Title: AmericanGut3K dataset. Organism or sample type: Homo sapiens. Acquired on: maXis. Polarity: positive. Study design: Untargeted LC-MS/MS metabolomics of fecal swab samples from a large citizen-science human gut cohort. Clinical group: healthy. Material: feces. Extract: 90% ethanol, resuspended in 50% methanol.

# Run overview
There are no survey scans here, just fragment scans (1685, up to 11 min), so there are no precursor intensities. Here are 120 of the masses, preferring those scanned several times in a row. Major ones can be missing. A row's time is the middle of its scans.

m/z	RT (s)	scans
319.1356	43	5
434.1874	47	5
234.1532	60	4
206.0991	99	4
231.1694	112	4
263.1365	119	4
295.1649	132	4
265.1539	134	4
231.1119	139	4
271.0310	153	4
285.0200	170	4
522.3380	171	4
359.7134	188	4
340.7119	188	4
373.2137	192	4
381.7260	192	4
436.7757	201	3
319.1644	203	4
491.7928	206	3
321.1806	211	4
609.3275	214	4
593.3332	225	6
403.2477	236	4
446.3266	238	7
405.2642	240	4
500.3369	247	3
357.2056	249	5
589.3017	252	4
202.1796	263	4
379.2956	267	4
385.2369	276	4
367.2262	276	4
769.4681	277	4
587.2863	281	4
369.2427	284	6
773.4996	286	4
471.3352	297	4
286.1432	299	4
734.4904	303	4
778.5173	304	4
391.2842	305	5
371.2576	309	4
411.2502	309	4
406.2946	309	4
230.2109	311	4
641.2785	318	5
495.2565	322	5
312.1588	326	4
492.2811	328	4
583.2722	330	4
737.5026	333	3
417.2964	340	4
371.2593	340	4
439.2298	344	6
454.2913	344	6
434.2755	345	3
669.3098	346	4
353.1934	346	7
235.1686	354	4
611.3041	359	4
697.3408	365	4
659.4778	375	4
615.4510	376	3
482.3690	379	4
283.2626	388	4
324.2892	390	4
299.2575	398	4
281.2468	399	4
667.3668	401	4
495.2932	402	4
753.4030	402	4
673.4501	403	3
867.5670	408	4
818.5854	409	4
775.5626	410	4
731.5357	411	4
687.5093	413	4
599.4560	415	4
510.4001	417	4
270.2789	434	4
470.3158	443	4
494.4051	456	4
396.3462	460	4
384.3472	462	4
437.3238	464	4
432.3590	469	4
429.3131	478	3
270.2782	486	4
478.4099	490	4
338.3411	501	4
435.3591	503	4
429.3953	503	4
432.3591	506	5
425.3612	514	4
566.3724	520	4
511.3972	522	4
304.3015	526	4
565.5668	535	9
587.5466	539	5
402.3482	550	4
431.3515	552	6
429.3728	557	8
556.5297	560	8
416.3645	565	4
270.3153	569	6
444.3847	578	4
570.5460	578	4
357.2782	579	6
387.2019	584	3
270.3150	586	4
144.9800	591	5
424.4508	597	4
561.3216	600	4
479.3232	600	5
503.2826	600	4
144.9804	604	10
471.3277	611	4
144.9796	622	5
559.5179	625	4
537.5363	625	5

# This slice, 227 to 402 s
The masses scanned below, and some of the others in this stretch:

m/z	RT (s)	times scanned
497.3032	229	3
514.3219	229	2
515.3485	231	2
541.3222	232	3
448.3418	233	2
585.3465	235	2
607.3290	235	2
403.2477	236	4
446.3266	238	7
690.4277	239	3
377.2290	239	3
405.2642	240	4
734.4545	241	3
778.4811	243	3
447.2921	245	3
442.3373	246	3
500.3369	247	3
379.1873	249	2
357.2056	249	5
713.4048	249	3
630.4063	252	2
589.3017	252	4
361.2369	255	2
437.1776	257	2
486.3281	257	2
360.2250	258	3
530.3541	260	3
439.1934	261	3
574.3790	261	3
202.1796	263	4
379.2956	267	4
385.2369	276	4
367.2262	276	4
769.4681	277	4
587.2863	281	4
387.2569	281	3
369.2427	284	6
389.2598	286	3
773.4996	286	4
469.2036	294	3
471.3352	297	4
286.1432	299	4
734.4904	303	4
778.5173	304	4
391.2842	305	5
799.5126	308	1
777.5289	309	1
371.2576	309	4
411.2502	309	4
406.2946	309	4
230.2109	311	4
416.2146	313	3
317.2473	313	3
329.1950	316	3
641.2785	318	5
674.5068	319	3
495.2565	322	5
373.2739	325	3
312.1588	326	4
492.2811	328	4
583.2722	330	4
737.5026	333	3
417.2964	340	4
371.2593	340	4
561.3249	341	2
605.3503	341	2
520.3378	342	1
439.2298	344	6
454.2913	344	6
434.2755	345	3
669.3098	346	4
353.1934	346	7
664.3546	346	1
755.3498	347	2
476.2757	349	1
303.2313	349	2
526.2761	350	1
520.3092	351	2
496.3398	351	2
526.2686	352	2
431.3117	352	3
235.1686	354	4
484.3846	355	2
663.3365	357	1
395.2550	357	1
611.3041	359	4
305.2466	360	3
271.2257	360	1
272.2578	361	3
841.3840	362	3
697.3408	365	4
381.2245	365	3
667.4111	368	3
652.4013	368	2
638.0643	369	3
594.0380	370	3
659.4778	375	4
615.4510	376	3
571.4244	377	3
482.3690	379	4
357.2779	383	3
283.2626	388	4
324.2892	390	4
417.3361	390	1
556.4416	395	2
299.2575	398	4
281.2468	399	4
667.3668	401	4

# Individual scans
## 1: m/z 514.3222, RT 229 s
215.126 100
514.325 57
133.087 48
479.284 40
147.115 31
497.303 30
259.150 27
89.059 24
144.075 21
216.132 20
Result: Losses from the precursor: H2O + NH3 to 479.284. Low-mass fragments fit 144.075 C5H10N3O2+, 89.059 C4H9O2+.

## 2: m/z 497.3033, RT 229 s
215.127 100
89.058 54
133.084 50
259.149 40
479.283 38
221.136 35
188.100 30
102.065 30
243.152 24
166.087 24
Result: Low-mass fragments fit 102.065 C3H8N3O+.

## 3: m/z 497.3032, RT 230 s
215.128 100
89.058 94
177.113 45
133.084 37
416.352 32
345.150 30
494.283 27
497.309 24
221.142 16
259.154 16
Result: No annotation.

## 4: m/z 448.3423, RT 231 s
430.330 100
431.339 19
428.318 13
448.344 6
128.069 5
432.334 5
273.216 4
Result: Ion formula C27H46NO4+; adduct and structure open. This scan alone may not settle the call.
Fragment ions:
  m/z 448.344 C27H46NO4+ precursor
  m/z 431.339 C27H45NO3+•
  m/z 430.330 C27H44NO3+ loss of H2O

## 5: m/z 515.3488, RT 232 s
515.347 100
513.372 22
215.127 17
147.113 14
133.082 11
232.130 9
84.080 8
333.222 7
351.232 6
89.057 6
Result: Low-mass fragments fit 84.080 C5H10N+.

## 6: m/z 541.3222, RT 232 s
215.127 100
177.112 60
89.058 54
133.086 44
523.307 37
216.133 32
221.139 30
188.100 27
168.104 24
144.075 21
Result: Ion formula C25H49O12+; adduct and structure open. This scan alone may not settle the call.

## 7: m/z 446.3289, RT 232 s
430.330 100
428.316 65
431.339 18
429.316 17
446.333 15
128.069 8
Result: Ion formula C27H44NO4+; adduct and structure open. This scan alone may not settle the call.

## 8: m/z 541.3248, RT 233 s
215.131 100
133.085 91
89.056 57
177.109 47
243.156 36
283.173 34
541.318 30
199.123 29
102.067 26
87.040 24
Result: Ion formula probably C25H49O12+. This scan alone may not settle the call. Much of the strong signal is not assigned to this ion.

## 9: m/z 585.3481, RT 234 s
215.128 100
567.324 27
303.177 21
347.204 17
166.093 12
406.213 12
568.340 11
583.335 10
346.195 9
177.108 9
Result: Ion C27H53O13+, likely [M+H]+ of C27H52O13; structure open. This scan alone may not settle the call.
Fragment ions:
  m/z 347.204 C17H31O7+
  m/z 303.177 C15H27O6+
  m/z 215.128 C11H19O4+
Chance of each structure for C27H52O13 [M+H]+:
  O=C(O)CCCCCCCC(=O)OCCOCCOCCOCCOCCOCCOCCOCCOCCO (in silico): 0.07
  C#CCOCCOCCOCCOCCOCCOCCOCCOCCOCCOCCOCCOCCO: 0.05
  something else: 0.88

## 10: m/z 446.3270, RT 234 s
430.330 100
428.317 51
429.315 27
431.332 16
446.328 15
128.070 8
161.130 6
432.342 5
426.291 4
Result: Ion formula C27H44NO4+; adduct and structure open. This scan alone may not settle the call.

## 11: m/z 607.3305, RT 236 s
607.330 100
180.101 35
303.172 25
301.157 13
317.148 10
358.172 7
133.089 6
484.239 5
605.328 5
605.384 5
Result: Elutes with scan 9, and together they fit one molecule, C27H52O13, as [M+H]+ there and [M+Na]+ here. Without that clue: Ion formula C29H51O13+; adduct and structure open. This scan alone may not settle the call.

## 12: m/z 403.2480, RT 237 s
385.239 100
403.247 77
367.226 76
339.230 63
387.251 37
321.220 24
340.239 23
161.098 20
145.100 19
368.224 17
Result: Ion formula C24H35O5+; adduct and structure open.

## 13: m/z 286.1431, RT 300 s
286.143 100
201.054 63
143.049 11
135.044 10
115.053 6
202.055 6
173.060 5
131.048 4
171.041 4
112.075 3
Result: Formula C17H19NO3, ion [M+H]+. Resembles Piperine (O=C(C=CC=Cc1ccc2c(c1)OCO2)N1CCCCC1) but not peak for peak; possibly an isomer. Belongs to Alkaloids and derivatives.
Fragment ions:
  m/z 286.143 C17H20NO3+ precursor
  m/z 201.054 C12H9O3+ loss of C5H11N
  m/z 173.060 C11H9O2+
  m/z 143.049 C10H7O+
  m/z 135.044 C8H7O2+
  m/z 115.053 C9H7+
  m/z 112.075 C6H10NO+

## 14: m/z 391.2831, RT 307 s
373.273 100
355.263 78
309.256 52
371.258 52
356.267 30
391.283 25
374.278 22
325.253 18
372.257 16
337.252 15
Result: C24H38O4, [M+H]+: 12-Ketolithocholic acid or an isomer (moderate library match). CC(CCC(=O)O)C1CCC2C3CCC4CC(O)CCC4(C)C3CC(=O)C12C. Class: Steroids and steroid derivatives.
Fragment ions:
  m/z 391.283 C24H39O4+ precursor
  m/z 373.273 C24H37O3+ loss of H2O
  m/z 355.263 C24H35O2+ loss of 2 H2O
  m/z 337.252 C24H33O+ loss of 3 H2O
  m/z 309.256 C23H33+

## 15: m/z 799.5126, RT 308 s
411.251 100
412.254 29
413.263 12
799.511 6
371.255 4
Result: Ion formula C48H72NaO8+; adduct and structure open. Likely class: Steroids and steroid derivatives.
Fragment ions:
  m/z 799.511 C48H72NaO8+ precursor
  m/z 413.263 C24H38NaO4+

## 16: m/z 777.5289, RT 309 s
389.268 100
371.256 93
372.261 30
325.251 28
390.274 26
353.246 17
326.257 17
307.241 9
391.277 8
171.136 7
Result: Ion formula C48H73O8+; adduct and structure open. Likely class: Steroids and steroid derivatives.
Fragment ions:
  m/z 389.268 C24H37O4+
  m/z 371.256 C24H35O3+
  m/z 353.246 C24H33O2+
  m/z 326.257 C23H34O+•
  m/z 325.251 C23H33O+
  m/z 307.241 C23H31+
  m/z 171.136 C10H19O2+

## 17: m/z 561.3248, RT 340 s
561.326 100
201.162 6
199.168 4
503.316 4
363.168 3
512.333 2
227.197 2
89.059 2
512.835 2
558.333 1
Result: Low-mass fragments fit 89.059 C4H9O2+.

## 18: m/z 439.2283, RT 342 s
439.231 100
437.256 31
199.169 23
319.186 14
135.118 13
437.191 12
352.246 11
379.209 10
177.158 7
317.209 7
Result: Ion formula probably C21H36NaO8+. This scan alone may not settle the call.

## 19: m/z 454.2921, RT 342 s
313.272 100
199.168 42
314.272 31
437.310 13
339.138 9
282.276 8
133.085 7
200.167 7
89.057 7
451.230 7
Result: LPE 16:0, C21H44NO7P, [M+H]+; lysophosphatidylethanolamine by its class-specific fragments.
Fragment ions:
  m/z 313.272 C19H37O3+
  m/z 282.276 C18H36NO+
  m/z 199.168 C12H23O2+
  m/z 133.085 C6H13O3+

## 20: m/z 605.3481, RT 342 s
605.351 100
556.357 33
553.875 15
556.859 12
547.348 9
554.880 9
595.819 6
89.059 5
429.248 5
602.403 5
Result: Ion formula probably C28H54NaO12+. This scan alone may not settle the call.

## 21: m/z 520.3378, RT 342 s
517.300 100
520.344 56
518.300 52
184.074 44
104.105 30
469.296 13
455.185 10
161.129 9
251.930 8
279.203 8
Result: LPC 18:2, C26H50NO7P, [M+H]+; lysophosphatidylcholine by its class-specific fragments.

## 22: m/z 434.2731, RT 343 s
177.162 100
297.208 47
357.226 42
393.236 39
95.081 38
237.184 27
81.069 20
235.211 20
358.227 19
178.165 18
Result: Ion formula probably C21H40NO8+. This scan alone may not settle the call.
Fragment ions:
  m/z 357.226 C19H33O6+ loss of C2H7NO2
  m/z 297.208 C20H27NO+•
  m/z 237.184 C15H25O2+
  m/z 177.162 C13H21+
  m/z 81.069 C6H9+

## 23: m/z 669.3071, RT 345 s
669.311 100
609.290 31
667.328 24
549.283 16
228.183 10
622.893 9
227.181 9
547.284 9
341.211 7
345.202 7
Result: Ion formula probably C31H50NaO14+. This scan alone may not settle the call.

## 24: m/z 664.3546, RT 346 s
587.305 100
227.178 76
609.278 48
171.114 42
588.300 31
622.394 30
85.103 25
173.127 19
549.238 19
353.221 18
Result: Ion formula probably C31H54NO14+. Another ion of the same compound would help confirm this.

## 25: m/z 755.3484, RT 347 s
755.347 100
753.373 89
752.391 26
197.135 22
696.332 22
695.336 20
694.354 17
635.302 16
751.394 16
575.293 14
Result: Ion formula probably C35H56NaO16+. Another ion of the same compound would help confirm this.

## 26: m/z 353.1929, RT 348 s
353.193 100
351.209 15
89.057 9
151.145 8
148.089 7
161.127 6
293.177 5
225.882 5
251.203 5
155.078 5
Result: Ion formula probably C17H30NaO6+. This scan alone may not settle the call.

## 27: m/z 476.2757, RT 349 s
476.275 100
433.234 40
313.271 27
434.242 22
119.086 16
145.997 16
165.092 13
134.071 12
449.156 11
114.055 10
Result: Appears at about the same time as scan 19, and together they fit one molecule, C21H44NO7P, as [M+H]+ there and [M+Na]+ here. So this ion is probably C21H44NNaO7P+.

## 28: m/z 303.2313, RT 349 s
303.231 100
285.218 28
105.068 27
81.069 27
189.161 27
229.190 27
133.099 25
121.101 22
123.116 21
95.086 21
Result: Ion formula C20H31O2+; adduct and structure open.

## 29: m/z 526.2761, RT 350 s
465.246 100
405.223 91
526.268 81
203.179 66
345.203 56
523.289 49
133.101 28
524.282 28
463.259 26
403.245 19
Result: Low-mass fragments fit 133.101 C10H13+.

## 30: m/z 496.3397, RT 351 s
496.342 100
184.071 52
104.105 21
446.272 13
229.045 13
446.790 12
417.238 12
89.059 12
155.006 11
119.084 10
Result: Low-mass fragments fit 119.084 C9H11+, 89.059 C4H9O2+.

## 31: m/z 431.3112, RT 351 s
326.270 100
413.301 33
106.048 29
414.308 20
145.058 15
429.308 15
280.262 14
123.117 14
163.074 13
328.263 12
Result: Ion formula probably C22H43N2O6+.

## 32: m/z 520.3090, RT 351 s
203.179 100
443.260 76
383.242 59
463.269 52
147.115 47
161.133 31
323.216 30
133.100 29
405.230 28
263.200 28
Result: Ion formula C25H46NO10+; adduct and structure open. This scan alone may not settle the call.

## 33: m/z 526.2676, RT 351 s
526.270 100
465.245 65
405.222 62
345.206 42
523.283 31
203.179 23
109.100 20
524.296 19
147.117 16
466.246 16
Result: Low-mass fragments fit 147.117 C11H15+, 109.100 C8H13+.

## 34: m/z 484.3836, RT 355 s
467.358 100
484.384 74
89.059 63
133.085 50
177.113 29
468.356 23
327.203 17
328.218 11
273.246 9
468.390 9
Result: Ion formula probably C24H54NO8+. This scan alone may not settle the call.
Fragment ions:
  m/z 484.384 C24H54NO8+ precursor
  m/z 467.358 C24H51O8+ loss of NH3
  m/z 177.113 C11H15NO+•
  m/z 133.085 C6H13O3+
  m/z 89.059 C4H9O2+

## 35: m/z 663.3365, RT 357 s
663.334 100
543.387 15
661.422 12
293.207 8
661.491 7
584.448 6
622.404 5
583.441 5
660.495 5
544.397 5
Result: Not annotated.

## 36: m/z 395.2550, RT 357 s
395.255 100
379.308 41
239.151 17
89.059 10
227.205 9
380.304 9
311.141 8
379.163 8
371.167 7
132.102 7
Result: Ion formula probably C24H36NaO3+. Another ion of the same compound would help confirm this.

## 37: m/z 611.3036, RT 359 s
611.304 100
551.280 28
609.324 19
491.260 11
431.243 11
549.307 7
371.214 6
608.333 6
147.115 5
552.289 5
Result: Ion formula probably C29H48NaO12+. This scan alone may not settle the call.

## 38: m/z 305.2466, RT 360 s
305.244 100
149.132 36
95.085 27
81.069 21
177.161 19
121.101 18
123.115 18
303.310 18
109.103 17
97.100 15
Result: Ion formula C20H33O2+; adduct and structure open.

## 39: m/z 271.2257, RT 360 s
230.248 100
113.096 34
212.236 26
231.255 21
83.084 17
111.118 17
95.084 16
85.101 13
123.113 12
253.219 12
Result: Low-mass fragments fit 113.096 C7H13O+, 85.101 C6H13+, 83.084 C6H11+.

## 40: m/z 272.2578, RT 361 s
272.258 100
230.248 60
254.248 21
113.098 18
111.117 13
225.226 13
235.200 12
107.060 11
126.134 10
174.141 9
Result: Ion formula C16H34NO2+; adduct and structure open.

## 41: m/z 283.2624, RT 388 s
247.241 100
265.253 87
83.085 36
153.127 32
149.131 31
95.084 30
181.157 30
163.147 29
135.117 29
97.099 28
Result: Ion formula C18H35O2+; adduct and structure open. Possibly formed in the source.
Fragment ions:
  m/z 247.241 C18H31+ loss of 2 H2O
  m/z 181.157 C12H21O+
  m/z 153.127 C10H17O+
  m/z 149.131 C11H17+
  m/z 135.117 C10H15+
  m/z 95.084 C7H11+
  m/z 83.085 C6H11+

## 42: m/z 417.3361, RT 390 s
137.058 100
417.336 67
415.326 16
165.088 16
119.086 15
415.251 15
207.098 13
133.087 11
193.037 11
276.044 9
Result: Ion formula C27H45O3+; adduct and structure open.
Fragment ions:
  m/z 417.336 C27H45O3+ precursor
  m/z 137.058 C8H9O2+
  m/z 119.086 C9H11+

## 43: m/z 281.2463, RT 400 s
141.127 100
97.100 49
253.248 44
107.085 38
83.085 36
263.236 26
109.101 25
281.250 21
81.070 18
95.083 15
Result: Ion formula C18H33O2+; adduct and structure open.
Fragment ions:
  m/z 263.236 C18H31O+ loss of H2O
  m/z 141.127 C9H17O+
  m/z 109.101 C8H13+
  m/z 107.085 C8H11+
  m/z 97.100 C7H13+
  m/z 83.085 C6H11+
  m/z 81.070 C6H9+

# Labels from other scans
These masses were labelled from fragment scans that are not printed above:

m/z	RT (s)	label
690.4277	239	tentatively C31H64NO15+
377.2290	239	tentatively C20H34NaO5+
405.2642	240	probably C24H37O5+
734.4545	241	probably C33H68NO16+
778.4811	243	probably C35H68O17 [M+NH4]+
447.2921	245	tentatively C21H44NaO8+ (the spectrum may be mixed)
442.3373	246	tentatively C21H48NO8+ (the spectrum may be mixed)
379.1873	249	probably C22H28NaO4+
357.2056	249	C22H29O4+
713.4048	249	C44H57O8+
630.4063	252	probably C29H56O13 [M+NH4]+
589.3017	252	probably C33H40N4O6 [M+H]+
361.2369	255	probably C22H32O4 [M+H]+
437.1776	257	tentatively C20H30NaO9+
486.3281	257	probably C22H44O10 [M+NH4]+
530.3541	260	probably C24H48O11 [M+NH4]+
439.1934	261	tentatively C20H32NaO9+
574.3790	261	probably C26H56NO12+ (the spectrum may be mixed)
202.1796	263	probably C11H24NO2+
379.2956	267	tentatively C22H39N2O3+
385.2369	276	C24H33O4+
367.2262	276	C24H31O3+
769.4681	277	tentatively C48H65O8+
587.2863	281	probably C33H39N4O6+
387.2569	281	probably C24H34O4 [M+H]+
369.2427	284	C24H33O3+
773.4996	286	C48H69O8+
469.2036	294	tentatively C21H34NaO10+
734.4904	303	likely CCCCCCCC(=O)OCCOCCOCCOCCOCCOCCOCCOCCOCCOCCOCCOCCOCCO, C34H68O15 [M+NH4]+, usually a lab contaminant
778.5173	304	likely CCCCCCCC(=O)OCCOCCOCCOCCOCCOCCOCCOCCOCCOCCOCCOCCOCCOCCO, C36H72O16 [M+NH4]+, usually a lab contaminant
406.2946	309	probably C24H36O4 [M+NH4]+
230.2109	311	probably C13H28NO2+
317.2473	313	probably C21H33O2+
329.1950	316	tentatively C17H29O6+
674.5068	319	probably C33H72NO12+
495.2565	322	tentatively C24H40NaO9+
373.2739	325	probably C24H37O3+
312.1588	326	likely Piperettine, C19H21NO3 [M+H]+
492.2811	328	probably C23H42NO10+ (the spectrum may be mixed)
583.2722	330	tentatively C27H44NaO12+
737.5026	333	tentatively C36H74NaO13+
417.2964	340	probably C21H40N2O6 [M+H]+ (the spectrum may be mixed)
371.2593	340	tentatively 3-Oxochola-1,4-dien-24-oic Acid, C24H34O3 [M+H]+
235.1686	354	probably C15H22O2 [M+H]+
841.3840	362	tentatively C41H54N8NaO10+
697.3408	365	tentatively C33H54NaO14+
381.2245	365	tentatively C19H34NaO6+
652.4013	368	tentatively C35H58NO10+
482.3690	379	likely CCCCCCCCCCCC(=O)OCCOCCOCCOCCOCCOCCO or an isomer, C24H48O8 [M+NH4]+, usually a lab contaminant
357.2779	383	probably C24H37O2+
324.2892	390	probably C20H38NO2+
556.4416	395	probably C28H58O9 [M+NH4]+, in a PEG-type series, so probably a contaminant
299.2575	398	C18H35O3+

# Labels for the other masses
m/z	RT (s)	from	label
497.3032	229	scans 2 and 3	unknown
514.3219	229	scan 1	unknown
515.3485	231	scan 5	unknown
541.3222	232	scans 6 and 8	probably C25H49O12+
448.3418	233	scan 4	probably C27H46NO4+
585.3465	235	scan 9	probably C27H52O13 [M+H]+
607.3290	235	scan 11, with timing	probably C29H51O13+, though it may just be [M+Na]+ of the molecule that gives 585.3465 (C27H52O13)
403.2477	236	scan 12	probably C24H35O5+
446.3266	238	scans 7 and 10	probably C27H44NO4+
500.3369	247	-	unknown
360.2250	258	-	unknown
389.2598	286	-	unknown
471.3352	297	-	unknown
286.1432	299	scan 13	tentatively Piperine or an isomer, C17H19NO3 [M+H]+
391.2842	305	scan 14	tentatively 12-Ketolithocholic acid or an isomer, C24H38O4 [M+H]+
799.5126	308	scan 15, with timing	probably [2M+Na]+ of the molecule that gives 406.2946 (C24H36O4)
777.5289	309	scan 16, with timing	probably [2M+H]+ of the molecule that gives 406.2946 (C24H36O4)
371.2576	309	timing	probably [M+H-H2O]+ of the molecule that gives 406.2946 (C24H36O4)
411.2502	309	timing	probably [M+Na]+ of the molecule that gives 406.2946 (C24H36O4)
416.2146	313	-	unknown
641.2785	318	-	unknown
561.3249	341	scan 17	unknown
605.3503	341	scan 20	tentatively C28H54NaO12+
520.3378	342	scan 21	LPC 18:2, C26H50NO7P [M+H]+
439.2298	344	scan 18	tentatively C21H36NaO8+
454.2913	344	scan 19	LPE 16:0, C21H44NO7P [M+H]+
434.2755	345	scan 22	tentatively C21H40NO8+
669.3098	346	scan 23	tentatively C31H50NaO14+
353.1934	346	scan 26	tentatively C17H30NaO6+
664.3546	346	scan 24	tentatively C31H54NO14+
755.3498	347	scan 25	tentatively C35H56NaO16+
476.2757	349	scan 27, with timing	probably [M+Na]+ of the molecule that gives 454.2913 (LPE 16:0)
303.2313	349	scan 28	probably C20H31O2+
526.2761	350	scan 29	unknown
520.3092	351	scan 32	probably C25H46NO10+
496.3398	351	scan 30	unknown
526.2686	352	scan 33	unknown
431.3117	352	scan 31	tentatively C22H43N2O6+
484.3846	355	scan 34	tentatively C24H54NO8+
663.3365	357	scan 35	unknown
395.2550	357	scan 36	tentatively C24H36NaO3+
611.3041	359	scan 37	tentatively C29H48NaO12+
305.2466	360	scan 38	probably C20H33O2+
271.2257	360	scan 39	unknown
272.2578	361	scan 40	probably C16H34NO2+
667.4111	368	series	likely a PEG-type polymer or detergent, in a series 44.026 Da apart in neutral mass
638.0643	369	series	likely a PEG-type polymer or detergent, in a series 44.026 Da apart in neutral mass
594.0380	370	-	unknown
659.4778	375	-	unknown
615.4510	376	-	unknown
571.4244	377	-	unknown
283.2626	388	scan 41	C18H35O2+
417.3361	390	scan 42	C27H45O3+
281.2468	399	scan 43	C18H33O2+
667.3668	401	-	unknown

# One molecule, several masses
- At 309 s, 5 masses probably come from one molecule, C24H36O4: 406.2946 [M+NH4]+, 411.2502 [M+Na]+, 371.2576 [M+H-H2O]+, 777.5289 [2M+H]+ and 799.5126 [2M+Na]+.
- At 344 s, 2 masses probably come from one molecule, LPE 16:0 (C21H44NO7P): 454.2913 [M+H]+ and 476.2757 [M+Na]+.